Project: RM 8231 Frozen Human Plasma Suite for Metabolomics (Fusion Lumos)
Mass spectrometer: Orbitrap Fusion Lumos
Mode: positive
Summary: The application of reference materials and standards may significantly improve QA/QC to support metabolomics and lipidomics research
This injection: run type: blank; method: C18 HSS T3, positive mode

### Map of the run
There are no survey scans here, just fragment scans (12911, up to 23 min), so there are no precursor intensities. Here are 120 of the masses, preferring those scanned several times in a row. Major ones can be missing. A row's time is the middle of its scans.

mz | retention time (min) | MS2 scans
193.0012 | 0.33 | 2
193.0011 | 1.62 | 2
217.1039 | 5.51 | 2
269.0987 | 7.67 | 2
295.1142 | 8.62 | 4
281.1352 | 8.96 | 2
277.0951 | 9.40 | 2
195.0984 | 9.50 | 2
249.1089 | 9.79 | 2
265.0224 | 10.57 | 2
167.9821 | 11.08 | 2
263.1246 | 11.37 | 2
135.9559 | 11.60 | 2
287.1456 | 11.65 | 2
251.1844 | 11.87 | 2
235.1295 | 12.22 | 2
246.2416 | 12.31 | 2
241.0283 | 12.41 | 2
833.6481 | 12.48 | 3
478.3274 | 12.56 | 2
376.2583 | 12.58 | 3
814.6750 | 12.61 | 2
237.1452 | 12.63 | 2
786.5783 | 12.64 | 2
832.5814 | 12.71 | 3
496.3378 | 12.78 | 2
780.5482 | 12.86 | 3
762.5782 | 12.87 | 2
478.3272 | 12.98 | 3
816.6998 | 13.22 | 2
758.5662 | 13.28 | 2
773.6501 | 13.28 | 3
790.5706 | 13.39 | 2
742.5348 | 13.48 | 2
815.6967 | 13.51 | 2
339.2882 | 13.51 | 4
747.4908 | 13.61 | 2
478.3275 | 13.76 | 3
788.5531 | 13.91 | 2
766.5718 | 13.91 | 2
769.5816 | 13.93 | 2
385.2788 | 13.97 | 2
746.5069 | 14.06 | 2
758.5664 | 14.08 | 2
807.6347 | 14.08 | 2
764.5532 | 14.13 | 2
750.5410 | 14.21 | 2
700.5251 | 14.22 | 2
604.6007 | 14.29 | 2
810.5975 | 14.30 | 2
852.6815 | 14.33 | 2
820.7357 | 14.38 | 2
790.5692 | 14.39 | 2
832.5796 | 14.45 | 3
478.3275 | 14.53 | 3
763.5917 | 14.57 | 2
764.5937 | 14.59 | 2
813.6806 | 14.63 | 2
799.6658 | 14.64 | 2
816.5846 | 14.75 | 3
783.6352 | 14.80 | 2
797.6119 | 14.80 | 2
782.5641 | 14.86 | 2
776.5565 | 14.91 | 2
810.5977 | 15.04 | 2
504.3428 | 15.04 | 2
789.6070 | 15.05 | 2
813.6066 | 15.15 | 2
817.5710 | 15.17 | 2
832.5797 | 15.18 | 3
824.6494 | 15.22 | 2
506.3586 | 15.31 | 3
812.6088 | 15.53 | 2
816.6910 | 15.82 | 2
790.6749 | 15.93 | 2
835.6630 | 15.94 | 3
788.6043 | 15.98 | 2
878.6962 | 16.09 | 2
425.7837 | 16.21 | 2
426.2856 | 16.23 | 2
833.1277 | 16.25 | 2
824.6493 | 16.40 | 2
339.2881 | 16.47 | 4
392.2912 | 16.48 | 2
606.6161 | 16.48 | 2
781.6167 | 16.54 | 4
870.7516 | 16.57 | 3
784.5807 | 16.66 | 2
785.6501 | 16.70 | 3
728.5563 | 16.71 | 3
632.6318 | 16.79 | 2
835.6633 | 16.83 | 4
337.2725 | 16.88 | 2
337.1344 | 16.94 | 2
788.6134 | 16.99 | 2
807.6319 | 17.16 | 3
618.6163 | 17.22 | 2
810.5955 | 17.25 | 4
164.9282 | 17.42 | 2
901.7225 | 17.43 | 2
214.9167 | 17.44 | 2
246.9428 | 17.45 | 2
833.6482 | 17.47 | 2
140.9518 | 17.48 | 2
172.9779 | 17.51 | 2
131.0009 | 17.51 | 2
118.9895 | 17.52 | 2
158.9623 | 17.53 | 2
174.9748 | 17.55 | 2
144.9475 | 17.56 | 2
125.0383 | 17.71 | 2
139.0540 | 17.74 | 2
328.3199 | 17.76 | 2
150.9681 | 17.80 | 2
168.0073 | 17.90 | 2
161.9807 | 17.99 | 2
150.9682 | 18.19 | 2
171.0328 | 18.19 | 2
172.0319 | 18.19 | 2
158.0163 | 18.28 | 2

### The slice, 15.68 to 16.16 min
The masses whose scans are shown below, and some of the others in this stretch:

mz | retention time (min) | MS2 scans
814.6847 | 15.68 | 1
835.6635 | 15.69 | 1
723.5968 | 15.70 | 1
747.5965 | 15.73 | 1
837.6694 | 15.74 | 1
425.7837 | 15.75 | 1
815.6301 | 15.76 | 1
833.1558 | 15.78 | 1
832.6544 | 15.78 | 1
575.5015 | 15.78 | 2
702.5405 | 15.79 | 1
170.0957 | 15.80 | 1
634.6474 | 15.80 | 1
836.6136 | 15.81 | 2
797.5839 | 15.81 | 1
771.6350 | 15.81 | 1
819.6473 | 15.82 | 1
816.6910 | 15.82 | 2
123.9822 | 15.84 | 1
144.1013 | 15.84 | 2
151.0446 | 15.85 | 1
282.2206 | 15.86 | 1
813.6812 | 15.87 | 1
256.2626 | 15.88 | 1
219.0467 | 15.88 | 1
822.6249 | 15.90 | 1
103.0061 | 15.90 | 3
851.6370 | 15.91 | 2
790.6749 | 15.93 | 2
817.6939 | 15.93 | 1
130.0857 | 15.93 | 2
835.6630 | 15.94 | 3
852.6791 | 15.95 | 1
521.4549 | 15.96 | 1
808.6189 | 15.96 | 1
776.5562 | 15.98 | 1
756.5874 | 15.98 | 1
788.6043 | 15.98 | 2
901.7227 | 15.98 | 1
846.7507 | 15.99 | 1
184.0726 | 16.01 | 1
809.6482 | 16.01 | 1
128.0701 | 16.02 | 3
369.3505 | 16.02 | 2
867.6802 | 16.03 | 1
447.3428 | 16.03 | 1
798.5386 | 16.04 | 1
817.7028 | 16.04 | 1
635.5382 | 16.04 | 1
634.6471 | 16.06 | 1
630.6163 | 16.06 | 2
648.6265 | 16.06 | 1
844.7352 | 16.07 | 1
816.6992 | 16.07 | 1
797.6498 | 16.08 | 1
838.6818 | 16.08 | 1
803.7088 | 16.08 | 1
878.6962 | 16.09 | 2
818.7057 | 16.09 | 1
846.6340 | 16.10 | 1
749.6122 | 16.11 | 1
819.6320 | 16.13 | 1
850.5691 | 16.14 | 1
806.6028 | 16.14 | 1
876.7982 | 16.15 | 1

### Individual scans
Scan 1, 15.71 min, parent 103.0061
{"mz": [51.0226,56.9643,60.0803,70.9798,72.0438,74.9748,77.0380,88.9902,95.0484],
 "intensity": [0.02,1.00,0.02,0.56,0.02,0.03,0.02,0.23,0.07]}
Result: Reads as calcium adduct ion (CaC2H7O2+). Estimated probability 0.87.

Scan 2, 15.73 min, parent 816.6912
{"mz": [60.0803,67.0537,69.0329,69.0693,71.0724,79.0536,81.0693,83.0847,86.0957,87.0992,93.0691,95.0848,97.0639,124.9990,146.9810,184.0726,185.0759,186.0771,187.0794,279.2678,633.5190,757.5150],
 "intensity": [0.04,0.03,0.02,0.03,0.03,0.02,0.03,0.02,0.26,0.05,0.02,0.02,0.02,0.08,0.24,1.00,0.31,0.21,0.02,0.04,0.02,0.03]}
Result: Tentative composition C46H95N3O6P+. This ion alone may not settle the call. Estimated probability 0.65.
Assigned peaks:
- m/z 60.0803 C3H10N+
- m/z 86.0957 C5H12N+
- m/z 124.9990 C2H6O4P+
- m/z 184.0726 C5H15NO4P+

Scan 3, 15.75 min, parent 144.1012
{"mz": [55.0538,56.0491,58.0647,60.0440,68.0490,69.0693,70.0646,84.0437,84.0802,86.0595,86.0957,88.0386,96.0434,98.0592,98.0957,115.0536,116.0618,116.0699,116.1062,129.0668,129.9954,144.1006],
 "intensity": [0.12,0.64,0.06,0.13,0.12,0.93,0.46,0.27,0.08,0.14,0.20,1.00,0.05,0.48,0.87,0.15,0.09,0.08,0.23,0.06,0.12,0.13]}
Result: Ion formula C7H14NO2+; adduct and structure open. Estimated probability 0.99.
Assigned peaks:
- m/z 55.0538 C4H7+ (loss of C3H7NO2)
- m/z 56.0491 C3H6N+ (loss of C4H8O2)
- m/z 58.0647 C3H8N+ (loss of C4H6O2)
- m/z 60.0440 C2H6NO+ (loss of C5H8O)
- m/z 68.0490 C4H6N+ (loss of C3H8O2)
- m/z 69.0693 C5H9+ (loss of C2H5NO2)
- m/z 70.0646 C4H8N+ (loss of C3H6O2)
- m/z 84.0437 C4H6NO+ (loss of C3H8O)
- m/z 84.0802 C5H10N+ (loss of C2H4O2)
- m/z 86.0595 C4H8NO+ (loss of C3H6O)
- m/z 86.0957 C5H12N+ (loss of C2H2O2)
- m/z 88.0386 C3H6NO2+ (loss of C4H8)
- m/z 96.0434 C5H6NO+
- m/z 98.0592 C5H8NO+ (loss of C2H6O)
- m/z 98.0957 C6H12N+ (loss of CH2O2)
- m/z 116.0699 C5H10NO2+ (loss of C2H4)
- m/z 116.1062 C6H14NO+ (loss of CO)
- m/z 144.1006 C7H14NO2+ precursor

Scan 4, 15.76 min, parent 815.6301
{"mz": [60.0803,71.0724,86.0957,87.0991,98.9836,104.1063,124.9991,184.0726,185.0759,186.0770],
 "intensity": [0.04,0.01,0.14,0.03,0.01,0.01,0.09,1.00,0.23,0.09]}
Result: Tentatively the lipid PC 38:2 (C46H88NO8P, [M+H]+). The selected precursor is its M+1 isotope peak. Estimated probability 0.66.

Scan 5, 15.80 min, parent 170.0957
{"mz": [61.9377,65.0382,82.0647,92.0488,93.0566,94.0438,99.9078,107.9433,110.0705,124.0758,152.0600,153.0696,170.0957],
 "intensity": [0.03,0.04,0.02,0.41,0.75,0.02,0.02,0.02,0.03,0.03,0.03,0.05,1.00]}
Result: Ion formula C12H12N+; adduct and structure open. Estimated probability 1.00. Likely class: Benzene and substituted derivatives.
Assigned peaks:
- m/z 65.0382 C5H5+
- m/z 92.0488 C6H6N+ (loss of C6H6)
- m/z 93.0566 C6H7N+•
- m/z 153.0696 C12H9+ (loss of NH3)
- m/z 170.0957 C12H12N+ precursor

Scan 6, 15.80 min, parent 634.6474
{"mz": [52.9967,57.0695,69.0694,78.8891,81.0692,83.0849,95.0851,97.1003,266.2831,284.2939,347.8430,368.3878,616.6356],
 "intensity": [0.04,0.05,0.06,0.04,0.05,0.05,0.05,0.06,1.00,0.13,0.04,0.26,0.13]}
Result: Ion formula C42H84NO2+; adduct and structure open. Estimated probability 1.00.
Assigned peaks:
- m/z 57.0695 C4H9+
- m/z 69.0694 C5H9+
- m/z 81.0692 C6H9+
- m/z 83.0849 C6H11+
- m/z 95.0851 C7H11+
- m/z 97.1003 C7H13+
- m/z 266.2831 C18H36N+
- m/z 616.6356 C42H82NO+ (loss of H2O)

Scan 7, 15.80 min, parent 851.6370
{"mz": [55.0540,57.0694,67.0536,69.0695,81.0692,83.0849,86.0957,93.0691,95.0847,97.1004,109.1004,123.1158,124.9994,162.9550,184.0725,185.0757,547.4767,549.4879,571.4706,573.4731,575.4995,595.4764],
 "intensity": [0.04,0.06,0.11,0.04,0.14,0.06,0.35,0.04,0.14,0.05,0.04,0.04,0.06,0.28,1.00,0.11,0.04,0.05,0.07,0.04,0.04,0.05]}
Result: Lipid SM 42:2;O2 (C47H93N2O6P, [M+K]+); chains and positions are not fixed. This ion alone may not settle the call. Estimated probability 0.90.
Assigned peaks:
- m/z 57.0694 C4H9+
- m/z 67.0536 C5H7+
- m/z 69.0695 C5H9+
- m/z 81.0692 C6H9+
- m/z 83.0849 C6H11+
- m/z 86.0957 C5H12N+
- m/z 93.0691 C7H9+
- m/z 95.0847 C7H11+
- m/z 97.1004 C7H13+
- m/z 162.9550 C2H5KO4P+

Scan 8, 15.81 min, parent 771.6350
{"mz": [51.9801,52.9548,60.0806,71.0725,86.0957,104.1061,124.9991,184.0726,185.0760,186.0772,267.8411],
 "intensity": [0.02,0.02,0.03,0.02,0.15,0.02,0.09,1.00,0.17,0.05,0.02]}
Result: Lipid: SM 39:2;O2 (C44H87N2O6P, [M+H]+).
Assigned peaks:
- m/z 86.0957 C5H12N+
- m/z 124.9991 C2H6O4P+
- m/z 184.0726 C5H15NO4P+

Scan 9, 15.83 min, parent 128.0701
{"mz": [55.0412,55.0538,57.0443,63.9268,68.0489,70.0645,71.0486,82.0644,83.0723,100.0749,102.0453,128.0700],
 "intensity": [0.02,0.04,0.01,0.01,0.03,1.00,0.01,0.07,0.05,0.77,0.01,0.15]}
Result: Ion formula C6H10NO2+; adduct and structure open. Estimated probability 0.99.
Structure candidates for C6H9NO2 [M+H]+, most likely first:
- 5,6,7,7a-tetrahydro-3H-pyrrolo[1,2-c][1,3]oxazol-1-one, O=C1OCN2CCCC12, p=21%
- something else, p=79%
Assigned peaks:
- m/z 55.0538 C4H7+ (loss of C2H3NO2)
- m/z 70.0645 C4H8N+ (loss of C2H2O2)
- m/z 82.0644 C5H8N+ (loss of CH2O2)
- m/z 100.0749 C5H10NO+ (loss of CO)
- m/z 128.0700 C6H10NO2+ precursor

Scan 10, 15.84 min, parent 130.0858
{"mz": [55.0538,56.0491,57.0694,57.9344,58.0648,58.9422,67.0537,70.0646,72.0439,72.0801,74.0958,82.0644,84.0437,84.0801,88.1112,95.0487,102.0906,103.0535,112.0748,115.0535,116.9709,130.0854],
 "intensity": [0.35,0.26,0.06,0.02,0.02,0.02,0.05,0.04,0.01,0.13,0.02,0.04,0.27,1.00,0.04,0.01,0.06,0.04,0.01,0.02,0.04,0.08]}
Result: Ion formula C6H12NO2+; adduct and structure open. Estimated probability 1.00.
Assigned peaks:
- m/z 55.0538 C4H7+ (loss of C2H5NO2)
- m/z 56.0491 C3H6N+ (loss of C3H6O2)
- m/z 57.0694 C4H9+ (loss of C2H3NO2)
- m/z 67.0537 C5H7+ (loss of CH5NO2)
- m/z 70.0646 C4H8N+ (loss of C2H4O2)
- m/z 72.0801 C4H10N+ (loss of C2H2O2)
- m/z 84.0437 C4H6NO+ (loss of C2H6O)
- m/z 84.0801 C5H10N+ (loss of CH2O2)
- m/z 102.0906 C5H12NO+ (loss of CO)
- m/z 130.0854 C6H12NO2+ precursor

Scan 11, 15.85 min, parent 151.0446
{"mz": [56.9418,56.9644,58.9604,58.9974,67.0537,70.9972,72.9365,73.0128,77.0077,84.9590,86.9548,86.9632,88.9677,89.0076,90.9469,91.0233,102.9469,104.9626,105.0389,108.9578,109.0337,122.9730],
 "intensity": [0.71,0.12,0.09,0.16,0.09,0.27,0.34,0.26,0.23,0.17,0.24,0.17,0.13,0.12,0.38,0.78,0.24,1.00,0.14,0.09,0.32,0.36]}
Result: Losses from the precursor: C2H2O to 109.0337, CH2O2 to 105.0389, C2H4O2 to 91.0233. No formula scored well. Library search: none.

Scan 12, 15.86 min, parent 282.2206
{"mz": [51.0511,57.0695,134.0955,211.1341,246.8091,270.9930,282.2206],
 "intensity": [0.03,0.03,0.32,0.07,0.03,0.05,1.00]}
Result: [M+H]+ of C20H27N, probably DBDPA, CC(C)(C)c1ccc(Nc2ccc(C(C)(C)C)cc2)cc1. Estimated probability 0.82. Likely class: Benzene and substituted derivatives.
Structure candidates for C20H27N [M+H]+, most likely first:
- DBDPA, CC(C)(C)c1ccc(Nc2ccc(C(C)(C)C)cc2)cc1, p=82%
- something else, p=18%
Assigned peaks:
- m/z 57.0695 C4H9+ from *C(C)(C)C
- m/z 134.0955 C9H12N+
- m/z 211.1341 C15H17N+•
- m/z 282.2206 C20H28N+ precursor

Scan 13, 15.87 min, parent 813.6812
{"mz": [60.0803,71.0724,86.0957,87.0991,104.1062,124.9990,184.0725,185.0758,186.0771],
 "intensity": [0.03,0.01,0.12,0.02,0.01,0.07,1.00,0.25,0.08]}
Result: Appears at about the same time as scan 7, and the two masses fit one molecule, C47H93N2O6P, as [M+K]+ there and [M+H]+ here. [M+H]+ of SM 42:2;O2, C47H93N2O6P (rule-based lipid annotation). Only the total of carbons and double bonds is known.
Assigned peaks:
- m/z 86.0957 C5H12N+
- m/z 124.9990 C2H6O4P+
- m/z 184.0725 C5H15NO4P+

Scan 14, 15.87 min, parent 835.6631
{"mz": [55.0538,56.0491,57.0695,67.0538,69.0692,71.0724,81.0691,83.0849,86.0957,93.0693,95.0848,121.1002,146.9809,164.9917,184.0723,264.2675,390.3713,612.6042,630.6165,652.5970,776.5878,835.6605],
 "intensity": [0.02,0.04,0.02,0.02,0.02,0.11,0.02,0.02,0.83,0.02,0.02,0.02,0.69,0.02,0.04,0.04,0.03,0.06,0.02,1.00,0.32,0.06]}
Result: Comes out with scan 7, and the two masses fit one molecule, C47H93N2O6P, as [M+K]+ there and [M+Na]+ here. Lipid SM 42:2;O2 (C47H93N2O6P, [M+Na]+); chains and positions are not fixed. Estimated probability 0.94.
Assigned peaks:
- m/z 56.0491 C3H6N+
- m/z 86.0957 C5H12N+
- m/z 146.9809 C2H5NaO4P+
- m/z 264.2675 C18H34N+
- m/z 612.6042 C42H78NO+
- m/z 776.5878 C44H84NNaO6P+ (loss of C3H9N)
- m/z 835.6605 C47H93N2NaO6P+ precursor

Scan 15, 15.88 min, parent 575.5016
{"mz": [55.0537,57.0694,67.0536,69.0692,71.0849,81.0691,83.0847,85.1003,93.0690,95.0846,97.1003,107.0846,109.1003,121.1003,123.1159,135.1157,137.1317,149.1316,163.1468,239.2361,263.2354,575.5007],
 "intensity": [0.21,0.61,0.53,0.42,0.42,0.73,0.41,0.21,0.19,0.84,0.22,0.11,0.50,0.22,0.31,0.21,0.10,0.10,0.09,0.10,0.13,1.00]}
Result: Ion C37H67O4+, likely [M+H-H2O]+ of C37H68O5; structure open. Estimated probability 0.94. Likely class: Glycerolipids.
Assigned peaks:
- m/z 55.0537 C4H7+
- m/z 57.0694 C4H9+
- m/z 67.0536 C5H7+
- m/z 69.0692 C5H9+
- m/z 71.0849 C5H11+
- m/z 81.0691 C6H9+
- m/z 83.0847 C6H11+
- m/z 85.1003 C6H13+
- m/z 93.0690 C7H9+
- m/z 95.0846 C7H11+
- m/z 97.1003 C7H13+
- m/z 107.0846 C8H11+
- m/z 109.1003 C8H13+
- m/z 121.1003 C9H13+
- m/z 123.1159 C9H15+
- m/z 135.1157 C10H15+
- m/z 137.1317 C10H17+
- m/z 149.1316 C11H17+
- m/z 163.1468 C12H19+
- m/z 239.2361 C16H31O+
- m/z 263.2354 C18H31O+
- m/z 575.5007 C37H67O4+ precursor

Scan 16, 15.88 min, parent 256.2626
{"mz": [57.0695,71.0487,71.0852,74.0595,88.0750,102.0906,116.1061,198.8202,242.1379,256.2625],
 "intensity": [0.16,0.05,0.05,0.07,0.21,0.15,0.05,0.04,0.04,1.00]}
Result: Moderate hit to Palmitamide, CCCCCCCCCCCCCCCC(N)=O; C16H33NO as [M+H]+. The formula is firmer than the structure. Lipid shorthand: FA 16:0 amide. Chain isomers are possible. (Lipids and lipid-like molecules > Fatty Acyls).
Assigned peaks:
- m/z 57.0695 C4H9+
- m/z 71.0487 C4H7O+
- m/z 71.0852 C5H11+
- m/z 74.0595 C3H8NO+
- m/z 88.0750 C4H10NO+
- m/z 102.0906 C5H12NO+
- m/z 116.1061 C6H14NO+
- m/z 256.2625 C16H34NO+ precursor

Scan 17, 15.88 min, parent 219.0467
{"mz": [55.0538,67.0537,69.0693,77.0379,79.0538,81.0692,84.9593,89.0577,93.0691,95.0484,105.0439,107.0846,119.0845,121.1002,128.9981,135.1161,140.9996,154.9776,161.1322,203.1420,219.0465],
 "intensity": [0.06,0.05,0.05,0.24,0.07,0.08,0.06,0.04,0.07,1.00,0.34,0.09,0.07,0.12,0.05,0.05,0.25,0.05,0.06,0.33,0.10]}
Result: C12H10O2S, seen as [M+H]+; assigned to Diphenylsulfone, O=S(=O)(c1ccccc1)c1ccccc1. Estimated probability 0.94. Likely class: Benzene and substituted derivatives.
Structure candidates for C12H10O2S [M+H]+, most likely first:
- Diphenylsulfone, O=S(=O)(c1ccccc1)c1ccccc1, p=94%
- something else, p=6%
Assigned peaks:
- m/z 55.0538 C4H7+
- m/z 67.0537 C5H7+
- m/z 77.0379 C6H5+ phenyl
- m/z 79.0538 C6H7+ from *c1ccccc1
- m/z 95.0484 C6H7O+
- m/z 119.0845 C9H11+ (loss of C3O2S)
- m/z 140.9996 C6H5O2S+ from *S(=O)(=O)c1ccccc1
- m/z 219.0465 C12H11O2S+ precursor

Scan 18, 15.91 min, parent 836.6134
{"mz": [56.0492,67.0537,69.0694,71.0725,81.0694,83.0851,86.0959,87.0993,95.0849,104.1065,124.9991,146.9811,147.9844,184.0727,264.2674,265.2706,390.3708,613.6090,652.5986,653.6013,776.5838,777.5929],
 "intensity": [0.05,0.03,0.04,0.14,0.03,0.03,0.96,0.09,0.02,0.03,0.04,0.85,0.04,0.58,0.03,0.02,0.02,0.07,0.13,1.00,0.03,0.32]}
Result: Lipid PC 40:5 (C48H86NO8P, [M+H]+); chains and positions are not fixed. Estimated probability 0.94.
Assigned peaks:
- m/z 56.0492 C3H6N+
- m/z 69.0694 C5H9+
- m/z 86.0959 C5H12N+
- m/z 124.9991 C2H6O4P+
- m/z 184.0727 C5H15NO4P+
- m/z 613.6090 C39H81O4+
- m/z 652.5986 C44H78NO2+
- m/z 653.6013 C41H81O5+

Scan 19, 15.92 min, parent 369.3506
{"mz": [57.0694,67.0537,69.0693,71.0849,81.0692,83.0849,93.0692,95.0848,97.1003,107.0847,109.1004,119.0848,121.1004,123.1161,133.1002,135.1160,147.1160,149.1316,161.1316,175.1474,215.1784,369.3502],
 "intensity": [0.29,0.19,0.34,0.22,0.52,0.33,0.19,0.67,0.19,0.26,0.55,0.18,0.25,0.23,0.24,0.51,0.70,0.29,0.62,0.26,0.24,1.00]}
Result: Ion formula C27H45+; adduct and structure open. Estimated probability 1.00. Likely class: Steroids and steroid derivatives.
Assigned peaks:
- m/z 57.0694 C4H9+
- m/z 67.0537 C5H7+
- m/z 69.0693 C5H9+
- m/z 71.0849 C5H11+
- m/z 81.0692 C6H9+
- m/z 83.0849 C6H11+
- m/z 93.0692 C7H9+
- m/z 95.0848 C7H11+
- m/z 97.1003 C7H13+
- m/z 107.0847 C8H11+
- m/z 109.1004 C8H13+
- m/z 119.0848 C9H11+
- m/z 121.1004 C9H13+
- m/z 123.1161 C9H15+
- m/z 133.1002 C10H13+
- m/z 135.1160 C10H15+
- m/z 147.1160 C11H15+
- m/z 149.1316 C11H17+
- m/z 161.1316 C12H17+
- m/z 175.1474 C13H19+
- m/z 215.1784 C16H23+
- m/z 369.3502 C27H45+ precursor

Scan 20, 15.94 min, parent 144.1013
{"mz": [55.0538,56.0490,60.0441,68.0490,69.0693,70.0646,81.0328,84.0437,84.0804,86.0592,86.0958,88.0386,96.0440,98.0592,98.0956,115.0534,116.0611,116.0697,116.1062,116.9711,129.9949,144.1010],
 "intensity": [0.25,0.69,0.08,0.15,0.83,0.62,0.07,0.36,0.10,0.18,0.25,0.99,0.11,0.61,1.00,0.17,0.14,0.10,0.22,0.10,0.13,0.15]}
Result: Ion formula C7H14NO2+; adduct and structure open. Estimated probability 0.99.
Assigned peaks:
- m/z 55.0538 C4H7+ (loss of C3H7NO2)
- m/z 56.0490 C3H6N+ (loss of C4H8O2)
- m/z 60.0441 C2H6NO+ (loss of C5H8O)
- m/z 68.0490 C4H6N+ (loss of C3H8O2)
- m/z 69.0693 C5H9+ (loss of C2H5NO2)
- m/z 70.0646 C4H8N+ (loss of C3H6O2)
- m/z 81.0328 C5H5O+
- m/z 84.0437 C4H6NO+ (loss of C3H8O)
- m/z 84.0804 C5H10N+ (loss of C2H4O2)
- m/z 86.0592 C4H8NO+ (loss of C3H6O)
- m/z 86.0958 C5H12N+ (loss of C2H2O2)
- m/z 88.0386 C3H6NO2+ (loss of C4H8)
- m/z 96.0440 C5H6NO+
- m/z 98.0592 C5H8NO+ (loss of C2H6O)
- m/z 98.0956 C6H12N+ (loss of CH2O2)
- m/z 116.0697 C5H10NO2+ (loss of C2H4)
- m/z 116.1062 C6H14NO+ (loss of CO)
- m/z 144.1010 C7H14NO2+ precursor

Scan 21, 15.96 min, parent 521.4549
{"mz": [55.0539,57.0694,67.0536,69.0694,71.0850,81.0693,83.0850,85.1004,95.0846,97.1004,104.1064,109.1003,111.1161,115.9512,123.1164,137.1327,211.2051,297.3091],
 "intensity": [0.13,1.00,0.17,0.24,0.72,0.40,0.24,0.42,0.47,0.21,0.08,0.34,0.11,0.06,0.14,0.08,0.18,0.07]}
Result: Ion formula C33H61O4+; adduct and structure open. Estimated probability 1.00. Likely class: Glycerolipids.
Assigned peaks:
- m/z 55.0539 C4H7+
- m/z 57.0694 C4H9+
- m/z 67.0536 C5H7+
- m/z 69.0694 C5H9+
- m/z 71.0850 C5H11+
- m/z 81.0693 C6H9+
- m/z 83.0850 C6H11+
- m/z 85.1004 C6H13+
- m/z 95.0846 C7H11+
- m/z 97.1004 C7H13+
- m/z 109.1003 C8H13+
- m/z 111.1161 C8H15+
- m/z 123.1164 C9H15+
- m/z 211.2051 C14H27O+

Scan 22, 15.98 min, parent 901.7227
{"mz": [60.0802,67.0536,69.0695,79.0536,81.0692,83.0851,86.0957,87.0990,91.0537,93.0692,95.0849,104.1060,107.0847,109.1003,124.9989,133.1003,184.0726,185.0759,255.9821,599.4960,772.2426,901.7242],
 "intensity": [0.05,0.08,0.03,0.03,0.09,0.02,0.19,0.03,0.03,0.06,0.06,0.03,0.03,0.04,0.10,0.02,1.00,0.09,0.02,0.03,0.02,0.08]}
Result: Small ions: 95.0849 C7H11+, 93.0692 C7H9+, 86.0957 C5H12N+, 81.0692 C6H9+, 67.0536 C5H7+, 60.0802 C3H10N+. No formula scored well. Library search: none.

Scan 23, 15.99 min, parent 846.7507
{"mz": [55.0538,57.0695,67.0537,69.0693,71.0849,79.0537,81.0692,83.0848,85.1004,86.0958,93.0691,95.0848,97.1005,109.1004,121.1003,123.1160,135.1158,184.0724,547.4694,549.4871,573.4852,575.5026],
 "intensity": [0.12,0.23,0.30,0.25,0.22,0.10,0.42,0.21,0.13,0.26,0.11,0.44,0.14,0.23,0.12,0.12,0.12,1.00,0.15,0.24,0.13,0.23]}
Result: Precursor ion composition C53H100NO6+; no structure assigned.
Assigned peaks:
- m/z 55.0538 C4H7+
- m/z 57.0695 C4H9+
- m/z 67.0537 C5H7+
- m/z 69.0693 C5H9+
- m/z 71.0849 C5H11+
- m/z 79.0537 C6H7+
- m/z 81.0692 C6H9+
- m/z 83.0848 C6H11+
- m/z 85.1004 C6H13+
- m/z 86.0958 C5H12N+
- m/z 93.0691 C7H9+
- m/z 95.0848 C7H11+
- m/z 97.1005 C7H13+
- m/z 109.1004 C8H13+
- m/z 121.1003 C9H13+
- m/z 123.1160 C9H15+
- m/z 135.1158 C10H15+
- m/z 547.4694 C35H63O4+
- m/z 573.4852 C37H65O4+

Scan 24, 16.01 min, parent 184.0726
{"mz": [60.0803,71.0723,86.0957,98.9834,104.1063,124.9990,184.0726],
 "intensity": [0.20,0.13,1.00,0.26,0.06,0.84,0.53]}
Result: Ion formula C5H15NO4P+; adduct and structure open. Possibly formed in the source. Estimated probability 1.00.
Assigned peaks:
- m/z 60.0803 C3H10N+
- m/z 86.0957 C5H12N+ (loss of H3PO4)
- m/z 98.9834 H4O4P+ (loss of C5H11N)
- m/z 104.1063 C5H14NO+ (loss of HPO3)
- m/z 124.9990 C2H6O4P+ (loss of C3H9N)
- m/z 184.0726 C5H15NO4P+ precursor

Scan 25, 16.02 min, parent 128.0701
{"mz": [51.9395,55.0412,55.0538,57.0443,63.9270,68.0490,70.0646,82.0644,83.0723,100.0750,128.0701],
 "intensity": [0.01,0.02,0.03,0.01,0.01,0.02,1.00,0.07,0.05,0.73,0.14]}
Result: Ion formula C6H10NO2+; adduct and structure open. Estimated probability 0.99.
Structure candidates for C6H9NO2 [M+H]+, most likely first:
- 5,6,7,7a-tetrahydro-3H-pyrrolo[1,2-c][1,3]oxazol-1-one, O=C1OCN2CCCC12, p=21%
- something else, p=79%
Assigned peaks:
- m/z 70.0646 C4H8N+ (loss of C2H2O2)
- m/z 82.0644 C5H8N+ (loss of CH2O2)
- m/z 100.0750 C5H10NO+ (loss of CO)
- m/z 128.0701 C6H10NO2+ precursor

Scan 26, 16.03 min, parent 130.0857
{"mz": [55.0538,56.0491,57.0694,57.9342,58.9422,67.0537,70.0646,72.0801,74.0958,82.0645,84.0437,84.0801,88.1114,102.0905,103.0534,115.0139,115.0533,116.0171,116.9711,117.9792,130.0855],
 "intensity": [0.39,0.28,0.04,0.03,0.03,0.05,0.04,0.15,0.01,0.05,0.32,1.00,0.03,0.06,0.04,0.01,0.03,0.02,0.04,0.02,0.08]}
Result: Ion formula C6H12NO2+; adduct and structure open. Estimated probability 1.00.
Assigned peaks:
- m/z 55.0538 C4H7+ (loss of C2H5NO2)
- m/z 56.0491 C3H6N+ (loss of C3H6O2)
- m/z 57.0694 C4H9+ (loss of C2H3NO2)
- m/z 67.0537 C5H7+ (loss of CH5NO2)
- m/z 70.0646 C4H8N+ (loss of C2H4O2)
- m/z 72.0801 C4H10N+ (loss of C2H2O2)
- m/z 82.0645 C5H8N+ (loss of CH4O2)
- m/z 84.0437 C4H6NO+ (loss of C2H6O)
- m/z 84.0801 C5H10N+ (loss of CH2O2)
- m/z 102.0905 C5H12NO+ (loss of CO)
- m/z 130.0855 C6H12NO2+ precursor

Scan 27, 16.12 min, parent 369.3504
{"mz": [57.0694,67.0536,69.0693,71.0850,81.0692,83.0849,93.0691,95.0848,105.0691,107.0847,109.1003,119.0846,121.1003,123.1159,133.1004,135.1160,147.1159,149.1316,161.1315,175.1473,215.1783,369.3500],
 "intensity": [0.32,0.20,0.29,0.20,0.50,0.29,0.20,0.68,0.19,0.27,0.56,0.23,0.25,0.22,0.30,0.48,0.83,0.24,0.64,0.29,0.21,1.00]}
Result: Ion formula C27H45+; adduct and structure open. Estimated probability 1.00. Likely class: Steroids and steroid derivatives.
Assigned peaks:
- m/z 57.0694 C4H9+
- m/z 67.0536 C5H7+
- m/z 69.0693 C5H9+
- m/z 71.0850 C5H11+
- m/z 81.0692 C6H9+
- m/z 83.0849 C6H11+
- m/z 93.0691 C7H9+
- m/z 95.0848 C7H11+
- m/z 105.0691 C8H9+
- m/z 107.0847 C8H11+
- m/z 109.1003 C8H13+
- m/z 119.0846 C9H11+
- m/z 121.1003 C9H13+
- m/z 123.1159 C9H15+
- m/z 133.1004 C10H13+
- m/z 135.1160 C10H15+
- m/z 147.1159 C11H15+
- m/z 149.1316 C11H17+
- m/z 161.1315 C12H17+
- m/z 175.1473 C13H19+
- m/z 215.1783 C16H23+
- m/z 369.3500 C27H45+ precursor

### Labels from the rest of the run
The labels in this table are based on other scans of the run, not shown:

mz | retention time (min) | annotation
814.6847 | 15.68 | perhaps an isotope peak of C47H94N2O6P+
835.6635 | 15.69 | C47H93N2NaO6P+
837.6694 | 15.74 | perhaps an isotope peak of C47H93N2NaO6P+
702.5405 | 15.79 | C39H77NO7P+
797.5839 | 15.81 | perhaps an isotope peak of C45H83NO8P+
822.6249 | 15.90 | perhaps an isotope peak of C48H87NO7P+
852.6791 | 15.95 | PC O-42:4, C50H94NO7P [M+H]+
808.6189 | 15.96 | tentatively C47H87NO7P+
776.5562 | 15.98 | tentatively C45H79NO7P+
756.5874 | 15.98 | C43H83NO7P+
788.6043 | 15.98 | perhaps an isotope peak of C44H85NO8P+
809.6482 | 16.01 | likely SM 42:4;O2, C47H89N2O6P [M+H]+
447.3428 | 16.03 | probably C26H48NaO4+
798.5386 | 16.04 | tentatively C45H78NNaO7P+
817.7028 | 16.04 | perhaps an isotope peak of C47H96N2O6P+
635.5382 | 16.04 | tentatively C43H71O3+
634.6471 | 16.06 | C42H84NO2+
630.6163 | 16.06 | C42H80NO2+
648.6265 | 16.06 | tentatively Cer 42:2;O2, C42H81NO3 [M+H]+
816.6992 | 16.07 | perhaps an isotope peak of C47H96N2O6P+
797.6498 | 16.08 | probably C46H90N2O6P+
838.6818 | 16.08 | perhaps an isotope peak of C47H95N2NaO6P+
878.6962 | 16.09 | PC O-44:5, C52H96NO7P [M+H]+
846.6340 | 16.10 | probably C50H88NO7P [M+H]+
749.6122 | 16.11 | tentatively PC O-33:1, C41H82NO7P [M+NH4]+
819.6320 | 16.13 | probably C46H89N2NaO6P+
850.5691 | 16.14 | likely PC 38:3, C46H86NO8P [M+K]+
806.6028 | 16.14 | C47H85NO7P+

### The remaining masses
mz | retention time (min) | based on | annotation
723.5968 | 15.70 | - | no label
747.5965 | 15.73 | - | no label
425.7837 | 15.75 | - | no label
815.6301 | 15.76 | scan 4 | perhaps an isotope peak of C46H89NO8P+
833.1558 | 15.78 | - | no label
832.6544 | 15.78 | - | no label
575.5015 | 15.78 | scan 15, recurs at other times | probably C37H68O5 [M+H-H2O]+ (perhaps background, or a peak's tail)
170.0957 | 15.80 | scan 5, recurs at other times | C12H12N+ (perhaps background, or a peak's tail)
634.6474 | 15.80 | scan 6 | C42H84NO2+
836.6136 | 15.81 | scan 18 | PC 40:5, C48H86NO8P [M+H]+
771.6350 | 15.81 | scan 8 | SM 39:2;O2, C44H87N2O6P [M+H]+
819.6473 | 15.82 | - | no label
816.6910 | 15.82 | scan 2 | tentatively C46H95N3O6P+
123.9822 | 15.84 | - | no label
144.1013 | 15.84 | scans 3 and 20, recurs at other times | C7H14NO2+ (perhaps background, or a peak's tail)
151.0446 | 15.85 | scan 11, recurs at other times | no label (perhaps background, or a peak's tail)
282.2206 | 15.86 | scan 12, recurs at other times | likely DBDPA, C20H27N [M+H]+, usually a lab contaminant (perhaps background, or a peak's tail)
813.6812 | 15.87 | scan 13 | SM 42:2;O2, C47H93N2O6P [M+H]+
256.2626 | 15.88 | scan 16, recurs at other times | tentatively Palmitamide or an isomer, C16H33NO [M+H]+, usually a lab contaminant (perhaps background, or a peak's tail)
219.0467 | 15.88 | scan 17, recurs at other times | Diphenylsulfone, C12H10O2S [M+H]+, usually a lab contaminant (perhaps background, or a peak's tail)
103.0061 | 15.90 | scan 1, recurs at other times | probably a calcium adduct ion (perhaps background, or a peak's tail)
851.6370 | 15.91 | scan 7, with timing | probably [M+K]+ of the molecule that gives 813.6812 (SM 42:2;O2)
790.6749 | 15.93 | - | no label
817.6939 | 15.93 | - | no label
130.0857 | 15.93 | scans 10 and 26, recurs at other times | C6H12NO2+ (perhaps background, or a peak's tail)
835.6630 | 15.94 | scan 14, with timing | probably [M+Na]+ of the molecule that gives 813.6812 (SM 42:2;O2)
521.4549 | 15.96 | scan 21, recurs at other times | C33H61O4+ (perhaps background, or a peak's tail)
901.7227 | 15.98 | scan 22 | no label
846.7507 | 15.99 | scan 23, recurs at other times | C53H100NO6+ (perhaps background, or a peak's tail)
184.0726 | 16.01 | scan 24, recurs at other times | C5H15NO4P+ (perhaps background, or a peak's tail)
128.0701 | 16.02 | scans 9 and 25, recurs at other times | C6H10NO2+ (perhaps background, or a peak's tail)
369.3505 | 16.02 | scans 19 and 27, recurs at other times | C27H45+ (perhaps background, or a peak's tail)
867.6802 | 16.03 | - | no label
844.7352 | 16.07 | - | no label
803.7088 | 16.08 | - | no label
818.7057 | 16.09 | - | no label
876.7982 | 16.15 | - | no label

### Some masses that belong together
- At 15.87 min, 3 masses probably come from one molecule, SM 42:2;O2 (C47H93N2O6P): 813.6812 [M+H]+, 835.6630 [M+Na]+ and 851.6370 [M+K]+.